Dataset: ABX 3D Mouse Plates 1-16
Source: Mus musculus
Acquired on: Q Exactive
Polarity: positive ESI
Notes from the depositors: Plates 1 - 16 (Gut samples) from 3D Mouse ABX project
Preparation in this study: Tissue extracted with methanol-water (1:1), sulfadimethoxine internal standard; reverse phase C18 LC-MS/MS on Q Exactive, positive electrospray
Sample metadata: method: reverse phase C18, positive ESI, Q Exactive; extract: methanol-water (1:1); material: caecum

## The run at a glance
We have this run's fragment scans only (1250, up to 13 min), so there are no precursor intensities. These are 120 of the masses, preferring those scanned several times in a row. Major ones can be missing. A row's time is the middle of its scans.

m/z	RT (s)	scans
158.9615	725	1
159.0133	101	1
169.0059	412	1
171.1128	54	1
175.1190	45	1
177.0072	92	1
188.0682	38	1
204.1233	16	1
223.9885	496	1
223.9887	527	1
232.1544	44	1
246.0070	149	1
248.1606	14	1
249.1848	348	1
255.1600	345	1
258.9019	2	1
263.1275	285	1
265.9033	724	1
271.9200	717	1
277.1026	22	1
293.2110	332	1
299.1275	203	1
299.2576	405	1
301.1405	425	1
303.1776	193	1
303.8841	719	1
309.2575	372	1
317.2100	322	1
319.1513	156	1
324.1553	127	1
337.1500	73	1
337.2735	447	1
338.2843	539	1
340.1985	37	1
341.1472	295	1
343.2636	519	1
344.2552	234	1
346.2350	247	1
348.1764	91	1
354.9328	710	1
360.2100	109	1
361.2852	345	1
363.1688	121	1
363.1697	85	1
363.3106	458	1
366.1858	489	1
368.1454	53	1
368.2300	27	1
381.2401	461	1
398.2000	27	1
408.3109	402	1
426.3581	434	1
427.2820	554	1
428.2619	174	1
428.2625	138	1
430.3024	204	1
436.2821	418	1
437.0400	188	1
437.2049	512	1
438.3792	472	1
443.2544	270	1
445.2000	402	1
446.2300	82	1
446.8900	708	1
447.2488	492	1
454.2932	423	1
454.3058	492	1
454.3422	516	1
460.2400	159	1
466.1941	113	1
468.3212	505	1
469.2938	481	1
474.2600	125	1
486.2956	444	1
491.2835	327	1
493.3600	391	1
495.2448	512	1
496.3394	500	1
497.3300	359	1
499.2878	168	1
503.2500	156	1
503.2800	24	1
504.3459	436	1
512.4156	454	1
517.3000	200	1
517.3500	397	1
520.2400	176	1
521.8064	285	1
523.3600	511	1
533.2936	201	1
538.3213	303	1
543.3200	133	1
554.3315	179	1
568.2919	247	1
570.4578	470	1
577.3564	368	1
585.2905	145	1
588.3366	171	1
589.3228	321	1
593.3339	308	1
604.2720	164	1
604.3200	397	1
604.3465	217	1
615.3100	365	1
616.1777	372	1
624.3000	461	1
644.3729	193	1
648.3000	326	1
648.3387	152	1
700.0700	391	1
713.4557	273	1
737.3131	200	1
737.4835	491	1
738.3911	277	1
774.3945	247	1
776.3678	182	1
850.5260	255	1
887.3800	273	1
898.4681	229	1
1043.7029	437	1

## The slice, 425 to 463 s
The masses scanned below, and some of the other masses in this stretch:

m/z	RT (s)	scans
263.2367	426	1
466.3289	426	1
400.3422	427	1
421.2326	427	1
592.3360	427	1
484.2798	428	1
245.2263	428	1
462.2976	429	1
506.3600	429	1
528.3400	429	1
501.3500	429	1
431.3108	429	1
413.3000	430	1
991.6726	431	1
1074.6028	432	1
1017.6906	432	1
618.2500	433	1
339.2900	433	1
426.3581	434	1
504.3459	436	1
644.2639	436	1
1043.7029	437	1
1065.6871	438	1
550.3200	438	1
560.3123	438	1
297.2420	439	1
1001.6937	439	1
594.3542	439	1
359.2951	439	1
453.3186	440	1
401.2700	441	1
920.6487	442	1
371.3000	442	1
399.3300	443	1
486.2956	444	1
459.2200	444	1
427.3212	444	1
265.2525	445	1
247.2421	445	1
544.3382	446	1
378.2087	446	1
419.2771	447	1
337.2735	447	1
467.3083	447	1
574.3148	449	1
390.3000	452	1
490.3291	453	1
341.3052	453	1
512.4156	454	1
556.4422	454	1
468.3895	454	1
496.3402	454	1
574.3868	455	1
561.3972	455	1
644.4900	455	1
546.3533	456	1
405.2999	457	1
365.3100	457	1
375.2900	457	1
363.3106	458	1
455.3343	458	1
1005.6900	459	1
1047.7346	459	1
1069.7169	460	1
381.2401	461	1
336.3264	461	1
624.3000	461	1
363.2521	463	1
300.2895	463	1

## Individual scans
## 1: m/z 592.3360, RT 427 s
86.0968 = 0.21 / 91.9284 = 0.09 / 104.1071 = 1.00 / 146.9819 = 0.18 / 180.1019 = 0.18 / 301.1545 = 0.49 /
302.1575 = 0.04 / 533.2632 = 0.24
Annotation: Neutral losses: C3H9N to 533.2632. Fragments: 533.2632 C27H43NaO7P+, 301.1545 C13H27NaO4P+, 104.1071 C5H14NO+. A weak lead: LPC 22:5, C30H52NO7P, [M+Na]+. (p = 0.54)

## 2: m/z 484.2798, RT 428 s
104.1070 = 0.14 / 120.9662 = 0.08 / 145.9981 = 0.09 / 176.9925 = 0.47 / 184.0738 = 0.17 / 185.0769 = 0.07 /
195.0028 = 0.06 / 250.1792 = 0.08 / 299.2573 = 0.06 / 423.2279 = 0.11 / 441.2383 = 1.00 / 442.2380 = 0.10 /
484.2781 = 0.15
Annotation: Peaks explained: 441.2383 C21H39NaO6P+, 423.2279 C21H37NaO5P+, 176.9925 C3H7NaO5P+, 104.1070 C5H14NO+. A weak lead: LPE O-18:3, C23H44NO6P, [M+Na]+. (p = 0.64)

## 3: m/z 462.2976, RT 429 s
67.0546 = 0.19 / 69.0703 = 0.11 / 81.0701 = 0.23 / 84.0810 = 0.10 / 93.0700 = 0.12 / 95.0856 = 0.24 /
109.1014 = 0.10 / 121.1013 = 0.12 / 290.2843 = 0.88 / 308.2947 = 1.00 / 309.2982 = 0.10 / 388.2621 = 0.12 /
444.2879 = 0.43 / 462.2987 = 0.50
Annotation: Elutes with scan 2, and the two masses fit one molecule, C23H44NO6P, as [M+Na]+ there and [M+H]+ here. Neutral losses: H2O to 444.2879. Likely the lipid LPE O-18:3 (C23H44NO6P, [M+H]+). (p = 0.85)

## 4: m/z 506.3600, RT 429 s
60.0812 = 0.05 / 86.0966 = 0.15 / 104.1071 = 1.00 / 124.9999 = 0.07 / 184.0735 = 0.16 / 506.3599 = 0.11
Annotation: Likely the lipid LPC O-18:2 (C26H52NO6P, [M+H]+). (p = 0.78)

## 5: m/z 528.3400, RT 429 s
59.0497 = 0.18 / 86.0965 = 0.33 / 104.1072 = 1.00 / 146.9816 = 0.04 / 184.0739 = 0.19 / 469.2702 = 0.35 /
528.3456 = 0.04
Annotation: Appears at about the same time as scan 4, and together they fit one molecule, C26H52NO6P, as [M+H]+ there and [M+Na]+ here. Likely the lipid LPC O-18:2 (C26H52NO6P, [M+Na]+). (p = 0.80)

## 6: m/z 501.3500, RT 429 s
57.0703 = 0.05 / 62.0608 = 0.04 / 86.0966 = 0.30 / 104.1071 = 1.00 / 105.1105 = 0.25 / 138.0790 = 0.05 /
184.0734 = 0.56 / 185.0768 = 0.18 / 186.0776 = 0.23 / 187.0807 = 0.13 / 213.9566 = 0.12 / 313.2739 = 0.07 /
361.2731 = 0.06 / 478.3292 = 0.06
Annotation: Fragments with one fitting formula: 104.1071 C5H14NO+, 86.0966 C5H12N+. Commonly read as 104.1071 (choline), though other structures fit.

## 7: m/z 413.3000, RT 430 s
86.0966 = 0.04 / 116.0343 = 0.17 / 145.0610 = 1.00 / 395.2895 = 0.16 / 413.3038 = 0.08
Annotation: Neutral losses: H2O to 395.2895. Tentative composition C22H41N2O5+. This ion alone may not settle the call. (p = 0.54)

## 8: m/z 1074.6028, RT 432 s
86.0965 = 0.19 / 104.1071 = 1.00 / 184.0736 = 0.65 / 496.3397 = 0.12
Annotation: Fragments with one fitting formula: 104.1071 C5H14NO+, 86.0965 C5H12N+. Commonly read as 104.1071 (choline), though other structures fit.

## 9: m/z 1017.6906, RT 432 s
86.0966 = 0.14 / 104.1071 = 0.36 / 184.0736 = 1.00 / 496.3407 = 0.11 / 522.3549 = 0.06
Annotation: Fragments with one fitting formula: 104.1071 C5H14NO+, 86.0966 C5H12N+. Commonly read as 104.1071 (choline), though other structures fit.

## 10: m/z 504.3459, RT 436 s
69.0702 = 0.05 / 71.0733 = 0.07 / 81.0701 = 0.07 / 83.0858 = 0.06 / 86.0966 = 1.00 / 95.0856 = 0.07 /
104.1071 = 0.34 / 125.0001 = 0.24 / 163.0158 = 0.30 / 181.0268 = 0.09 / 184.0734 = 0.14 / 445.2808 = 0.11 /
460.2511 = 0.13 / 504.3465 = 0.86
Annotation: Tentative composition C26H51NO6P+. (p = 0.84) Likely class: Glycerophospholipids.

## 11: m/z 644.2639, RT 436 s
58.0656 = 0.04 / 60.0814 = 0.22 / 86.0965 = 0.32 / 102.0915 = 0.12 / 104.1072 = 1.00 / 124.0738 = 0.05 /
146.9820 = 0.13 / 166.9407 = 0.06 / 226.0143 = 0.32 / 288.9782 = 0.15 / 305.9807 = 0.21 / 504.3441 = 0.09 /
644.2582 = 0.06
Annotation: Fragments with one fitting formula: 104.1072 C5H14NO+, 102.0915 C5H12NO+, 86.0965 C5H12N+, 60.0814 C3H10N+. Commonly read as 104.1072 (choline), 86.0965 (leucine or isoleucine immonium), though other structures fit.

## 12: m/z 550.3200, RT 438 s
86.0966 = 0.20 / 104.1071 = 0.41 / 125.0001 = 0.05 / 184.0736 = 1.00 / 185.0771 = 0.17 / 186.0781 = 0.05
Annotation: Fragments with one fitting formula: 104.1071 C5H14NO+, 86.0966 C5H12N+. Commonly read as 104.1071 (choline), though other structures fit.

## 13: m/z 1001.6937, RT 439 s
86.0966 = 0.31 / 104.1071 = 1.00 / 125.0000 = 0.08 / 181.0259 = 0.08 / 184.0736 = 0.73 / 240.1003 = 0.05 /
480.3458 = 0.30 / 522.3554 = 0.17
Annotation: Fragments with one fitting formula: 104.1071 C5H14NO+, 86.0966 C5H12N+. Commonly read as 104.1071 (choline), though other structures fit.

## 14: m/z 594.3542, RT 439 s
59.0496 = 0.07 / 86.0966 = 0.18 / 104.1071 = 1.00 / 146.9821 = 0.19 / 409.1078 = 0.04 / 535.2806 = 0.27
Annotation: Neutral losses: C3H9N to 535.2806. A weak lead: LPC 22:4, C30H54NO7P, [M+Na]+. (p = 0.62)

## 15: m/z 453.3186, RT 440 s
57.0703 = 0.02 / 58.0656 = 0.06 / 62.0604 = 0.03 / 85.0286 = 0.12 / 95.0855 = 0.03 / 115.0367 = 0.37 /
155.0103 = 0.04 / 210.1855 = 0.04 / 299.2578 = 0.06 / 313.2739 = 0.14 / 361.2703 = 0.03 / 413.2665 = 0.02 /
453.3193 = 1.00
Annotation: Fragments with one fitting formula: 95.0855 C7H11+, 85.0286 C4H5O2+, 62.0604 C2H8NO+, 58.0656 C3H8N+, 57.0703 C4H9+.

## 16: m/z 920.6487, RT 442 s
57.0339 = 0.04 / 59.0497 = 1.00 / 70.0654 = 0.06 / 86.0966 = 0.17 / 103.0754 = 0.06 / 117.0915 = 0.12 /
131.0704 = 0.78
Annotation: Fragments with one fitting formula: 131.0704 C6H11O3+, 117.0915 C6H13O2+, 86.0966 C5H12N+, 70.0654 C4H8N+, 59.0497 C3H7O+. Commonly read as 86.0966 (leucine or isoleucine immonium), though other structures fit.

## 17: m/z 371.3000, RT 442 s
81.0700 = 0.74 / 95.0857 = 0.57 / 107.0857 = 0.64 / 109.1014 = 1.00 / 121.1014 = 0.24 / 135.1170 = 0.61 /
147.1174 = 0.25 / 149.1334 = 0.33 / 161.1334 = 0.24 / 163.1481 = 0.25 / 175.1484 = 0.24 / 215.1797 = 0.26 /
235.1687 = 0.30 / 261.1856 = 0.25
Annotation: Fragments with one fitting formula: 135.1170 C10H15+, 109.1014 C8H13+, 107.0857 C8H11+, 95.0857 C7H11+, 81.0700 C6H9+.

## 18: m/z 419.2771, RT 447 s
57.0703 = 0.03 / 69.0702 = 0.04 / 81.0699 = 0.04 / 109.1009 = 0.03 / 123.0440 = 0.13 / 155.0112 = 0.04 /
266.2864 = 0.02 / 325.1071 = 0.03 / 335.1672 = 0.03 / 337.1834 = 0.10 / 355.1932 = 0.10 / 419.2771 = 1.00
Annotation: Fragments with one fitting formula: 123.0440 C7H7O2+, 109.1009 C8H13+, 81.0699 C6H9+, 69.0702 C5H9+, 57.0703 C4H9+.

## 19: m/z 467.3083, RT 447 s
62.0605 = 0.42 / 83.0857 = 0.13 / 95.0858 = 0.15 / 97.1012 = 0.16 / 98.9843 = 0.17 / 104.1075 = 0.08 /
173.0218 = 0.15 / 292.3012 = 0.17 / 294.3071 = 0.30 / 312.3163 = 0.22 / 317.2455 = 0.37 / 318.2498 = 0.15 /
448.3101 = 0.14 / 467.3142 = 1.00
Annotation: Fragments with one fitting formula: 104.1075 C5H14NO+, 97.1012 C7H13+, 95.0858 C7H11+, 83.0857 C6H11+, 62.0605 C2H8NO+. Commonly read as 104.1075 (choline), though other structures fit.

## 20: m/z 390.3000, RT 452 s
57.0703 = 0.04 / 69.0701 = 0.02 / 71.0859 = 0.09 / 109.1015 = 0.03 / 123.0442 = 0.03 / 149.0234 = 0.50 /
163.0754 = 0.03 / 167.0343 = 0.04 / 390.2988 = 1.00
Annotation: Fragment formulas: 149.0234 C8H5O3+, 123.0442 C7H7O2+, 71.0859 C5H11+, 57.0703 C4H9+. Tentative composition C24H40NO3+. (p = 0.52) Likely class: Benzene and substituted derivatives.

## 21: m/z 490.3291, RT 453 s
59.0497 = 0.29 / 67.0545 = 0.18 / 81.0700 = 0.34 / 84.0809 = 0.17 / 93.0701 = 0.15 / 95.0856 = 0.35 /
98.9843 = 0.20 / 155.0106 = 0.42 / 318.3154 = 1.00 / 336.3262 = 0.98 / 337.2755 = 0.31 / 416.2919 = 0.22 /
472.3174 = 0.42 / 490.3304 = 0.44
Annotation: Likely the lipid LPE O-20:3 (C25H48NO6P, [M+H]+). (p = 0.89)

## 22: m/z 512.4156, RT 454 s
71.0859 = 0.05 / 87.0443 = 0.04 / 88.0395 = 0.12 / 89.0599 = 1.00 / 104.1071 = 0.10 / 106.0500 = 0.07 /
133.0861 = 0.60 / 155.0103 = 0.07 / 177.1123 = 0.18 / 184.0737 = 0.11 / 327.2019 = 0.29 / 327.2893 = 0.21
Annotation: Tentatively Dodecylheptaglycol, CCCCCCCCCCCCOCCOCCOCCOCCOCCOCCOCCO or a related isomer (C26H54O8, [M+NH4]+). (p = 0.60)

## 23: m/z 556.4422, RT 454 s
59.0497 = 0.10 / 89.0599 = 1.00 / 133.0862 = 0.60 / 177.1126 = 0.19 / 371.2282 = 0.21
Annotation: [M+NH4]+ of C28H58O9; probably Octaethylene glycol monododecyl ether, CCCCCCCCCCCCOCCOCCOCCOCCOCCOCCOCCOCCO or a near isomer. (p = 0.74)

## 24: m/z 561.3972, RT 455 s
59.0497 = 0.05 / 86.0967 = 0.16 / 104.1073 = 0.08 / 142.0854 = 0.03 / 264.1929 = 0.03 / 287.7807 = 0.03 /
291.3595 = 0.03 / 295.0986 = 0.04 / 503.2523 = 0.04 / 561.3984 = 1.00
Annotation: Appears at about the same time as scan 23, and the two masses fit one molecule, C28H58O9, as [M+NH4]+ there and [M+Na]+ here. Going by this scan only: Fragments with one fitting formula: 104.1073 C5H14NO+, 86.0967 C5H12N+, 59.0497 C3H7O+. Commonly read as 104.1073 (choline), 86.0967 (leucine or isoleucine immonium), though other structures fit.

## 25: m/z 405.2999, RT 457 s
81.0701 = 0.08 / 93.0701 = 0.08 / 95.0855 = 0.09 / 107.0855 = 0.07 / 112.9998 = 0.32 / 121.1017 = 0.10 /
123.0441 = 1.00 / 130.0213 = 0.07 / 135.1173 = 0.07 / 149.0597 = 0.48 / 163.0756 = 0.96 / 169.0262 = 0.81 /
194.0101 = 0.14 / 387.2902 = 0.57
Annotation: Neutral losses: H2O to 387.2902. Likely formula C25H40O4 ([M+H]+, ion C25H41O4+). (p = 0.88) Likely class: Fatty Acyls.

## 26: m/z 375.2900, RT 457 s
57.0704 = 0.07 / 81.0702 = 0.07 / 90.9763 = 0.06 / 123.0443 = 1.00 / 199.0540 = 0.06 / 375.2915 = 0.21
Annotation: Tentative composition C24H39O3+. (p = 0.64).
Structure candidates for C24H38O3 [M+H]+, most likely first: 1-(3,4-dihydroxyphenyl)octadec-13-en-5-one, CCCCC=CCCCCCCCC(=O)CCCCc1ccc(O)c(O)c1, p=0.23; other, p=0.77

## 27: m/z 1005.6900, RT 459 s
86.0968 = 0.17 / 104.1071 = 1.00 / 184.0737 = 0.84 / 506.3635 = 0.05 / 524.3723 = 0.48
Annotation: Fragments with one fitting formula: 104.1071 C5H14NO+, 86.0968 C5H12N+. Commonly read as 104.1071 (choline), though other structures fit.

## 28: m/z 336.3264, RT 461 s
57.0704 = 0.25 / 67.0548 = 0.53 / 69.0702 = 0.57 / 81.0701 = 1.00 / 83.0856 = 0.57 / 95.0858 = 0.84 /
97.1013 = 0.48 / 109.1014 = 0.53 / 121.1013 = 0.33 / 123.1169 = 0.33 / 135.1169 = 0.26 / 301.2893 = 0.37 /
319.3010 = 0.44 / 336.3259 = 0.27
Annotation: Fragments: 95.0858 C7H11+, 81.0701 C6H9+, 69.0702 C5H9+. The ion is C22H42NO+. (p = 0.99)

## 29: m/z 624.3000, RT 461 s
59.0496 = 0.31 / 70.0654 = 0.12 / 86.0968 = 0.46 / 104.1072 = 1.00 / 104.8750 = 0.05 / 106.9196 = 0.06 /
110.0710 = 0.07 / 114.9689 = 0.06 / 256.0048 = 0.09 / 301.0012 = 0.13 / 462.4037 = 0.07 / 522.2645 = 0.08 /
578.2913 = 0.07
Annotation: Fragments with one fitting formula: 110.0710 C5H8N3+, 104.1072 C5H14NO+, 86.0968 C5H12N+, 70.0654 C4H8N+, 59.0496 C3H7O+. Commonly read as 104.1072 (choline), 86.0968 (leucine or isoleucine immonium), though other structures fit.

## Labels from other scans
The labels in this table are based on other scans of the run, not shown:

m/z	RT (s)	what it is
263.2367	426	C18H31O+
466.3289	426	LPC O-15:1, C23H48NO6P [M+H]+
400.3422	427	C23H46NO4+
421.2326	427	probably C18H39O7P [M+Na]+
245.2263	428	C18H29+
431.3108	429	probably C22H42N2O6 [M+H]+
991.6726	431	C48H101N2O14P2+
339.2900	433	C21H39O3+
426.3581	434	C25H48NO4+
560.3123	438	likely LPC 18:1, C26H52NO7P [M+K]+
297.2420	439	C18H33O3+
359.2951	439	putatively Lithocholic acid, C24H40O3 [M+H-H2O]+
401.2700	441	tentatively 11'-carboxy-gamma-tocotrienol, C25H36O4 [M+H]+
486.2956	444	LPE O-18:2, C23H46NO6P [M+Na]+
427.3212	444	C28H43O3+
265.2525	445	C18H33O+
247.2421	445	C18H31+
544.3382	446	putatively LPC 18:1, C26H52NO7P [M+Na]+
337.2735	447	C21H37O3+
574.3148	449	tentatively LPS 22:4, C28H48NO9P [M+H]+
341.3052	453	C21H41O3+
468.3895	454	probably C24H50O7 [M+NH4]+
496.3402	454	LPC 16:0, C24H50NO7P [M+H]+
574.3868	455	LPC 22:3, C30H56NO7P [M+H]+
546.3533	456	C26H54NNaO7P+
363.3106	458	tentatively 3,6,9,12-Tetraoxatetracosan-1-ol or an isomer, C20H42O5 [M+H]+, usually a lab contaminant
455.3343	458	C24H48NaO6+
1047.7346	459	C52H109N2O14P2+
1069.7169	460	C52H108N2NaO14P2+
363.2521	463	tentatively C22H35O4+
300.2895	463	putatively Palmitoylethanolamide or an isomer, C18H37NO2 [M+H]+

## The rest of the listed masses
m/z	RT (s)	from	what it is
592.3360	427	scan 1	tentatively LPC 22:5, C30H52NO7P [M+Na]+
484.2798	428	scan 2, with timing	probably [M+Na]+ of the molecule that gives 462.2976 (likely LPE O-18:3)
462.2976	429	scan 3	likely LPE O-18:3, C23H44NO6P [M+H]+
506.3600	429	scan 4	likely LPC O-18:2, C26H52NO6P [M+H]+
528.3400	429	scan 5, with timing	probably [M+Na]+ of the molecule that gives 506.3600 (likely LPC O-18:2)
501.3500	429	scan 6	not assigned
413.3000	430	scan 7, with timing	probably [M+H-H2O]+ of the molecule that gives 431.3108 (C22H42N2O6)
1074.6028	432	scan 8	not assigned
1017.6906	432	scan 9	not assigned
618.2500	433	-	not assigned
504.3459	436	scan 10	tentatively C26H51NO6P+
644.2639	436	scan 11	not assigned
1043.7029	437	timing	probably [2M+H]+ of the molecule that gives 560.3123 (likely LPC 18:1)
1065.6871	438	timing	probably [2M+Na]+ of the molecule that gives 560.3123 (likely LPC 18:1)
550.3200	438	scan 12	not assigned
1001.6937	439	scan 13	not assigned
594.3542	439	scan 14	tentatively LPC 22:4, C30H54NO7P [M+Na]+
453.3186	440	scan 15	not assigned
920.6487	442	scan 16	not assigned
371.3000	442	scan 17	not assigned
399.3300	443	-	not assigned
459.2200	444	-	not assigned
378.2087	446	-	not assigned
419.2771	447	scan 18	not assigned
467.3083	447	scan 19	not assigned
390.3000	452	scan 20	tentatively C24H40NO3+
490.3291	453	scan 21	likely LPE O-20:3, C25H48NO6P [M+H]+
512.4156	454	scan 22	tentatively Dodecylheptaglycol or an isomer, C26H54O8 [M+NH4]+, usually a lab contaminant
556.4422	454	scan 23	likely Octaethylene glycol monododecyl ether or an isomer, C28H58O9 [M+NH4]+, usually a lab contaminant
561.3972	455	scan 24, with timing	probably [M+Na]+ of the molecule that gives 556.4422 (likely Octaethylene glycol monododecyl ether or an isomer), usually a lab contaminant
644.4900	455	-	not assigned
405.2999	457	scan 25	probably C25H40O4 [M+H]+
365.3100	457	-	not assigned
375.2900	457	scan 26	tentatively C24H39O3+
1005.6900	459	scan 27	not assigned
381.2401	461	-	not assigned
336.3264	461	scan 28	C22H42NO+
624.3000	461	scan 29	not assigned

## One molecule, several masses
- At 429 s, 2 masses probably come from one molecule, likely LPE O-18:3 (C23H44NO6P): 462.2976 [M+H]+ and 484.2798 [M+Na]+.
- At 429 s, 2 masses probably come from one molecule, likely LPC O-18:2 (C26H52NO6P): 506.3600 [M+H]+ and 528.3400 [M+Na]+.
- At 429 s, 2 masses probably come from one molecule, C22H42N2O6: 431.3108 [M+H]+ and 413.3000 [M+H-H2O]+.
- At 438 s, 3 masses probably come from one molecule, likely LPC 18:1 (C26H52NO7P): 560.3123 [M+K]+, 1043.7029 [2M+H]+ and 1065.6871 [2M+Na]+.
- At 454 s, 2 masses probably come from one molecule, likely Octaethylene glycol monododecyl ether or an isomer (C28H58O9), usually a lab contaminant: 556.4422 [M+NH4]+ and 561.3972 [M+Na]+.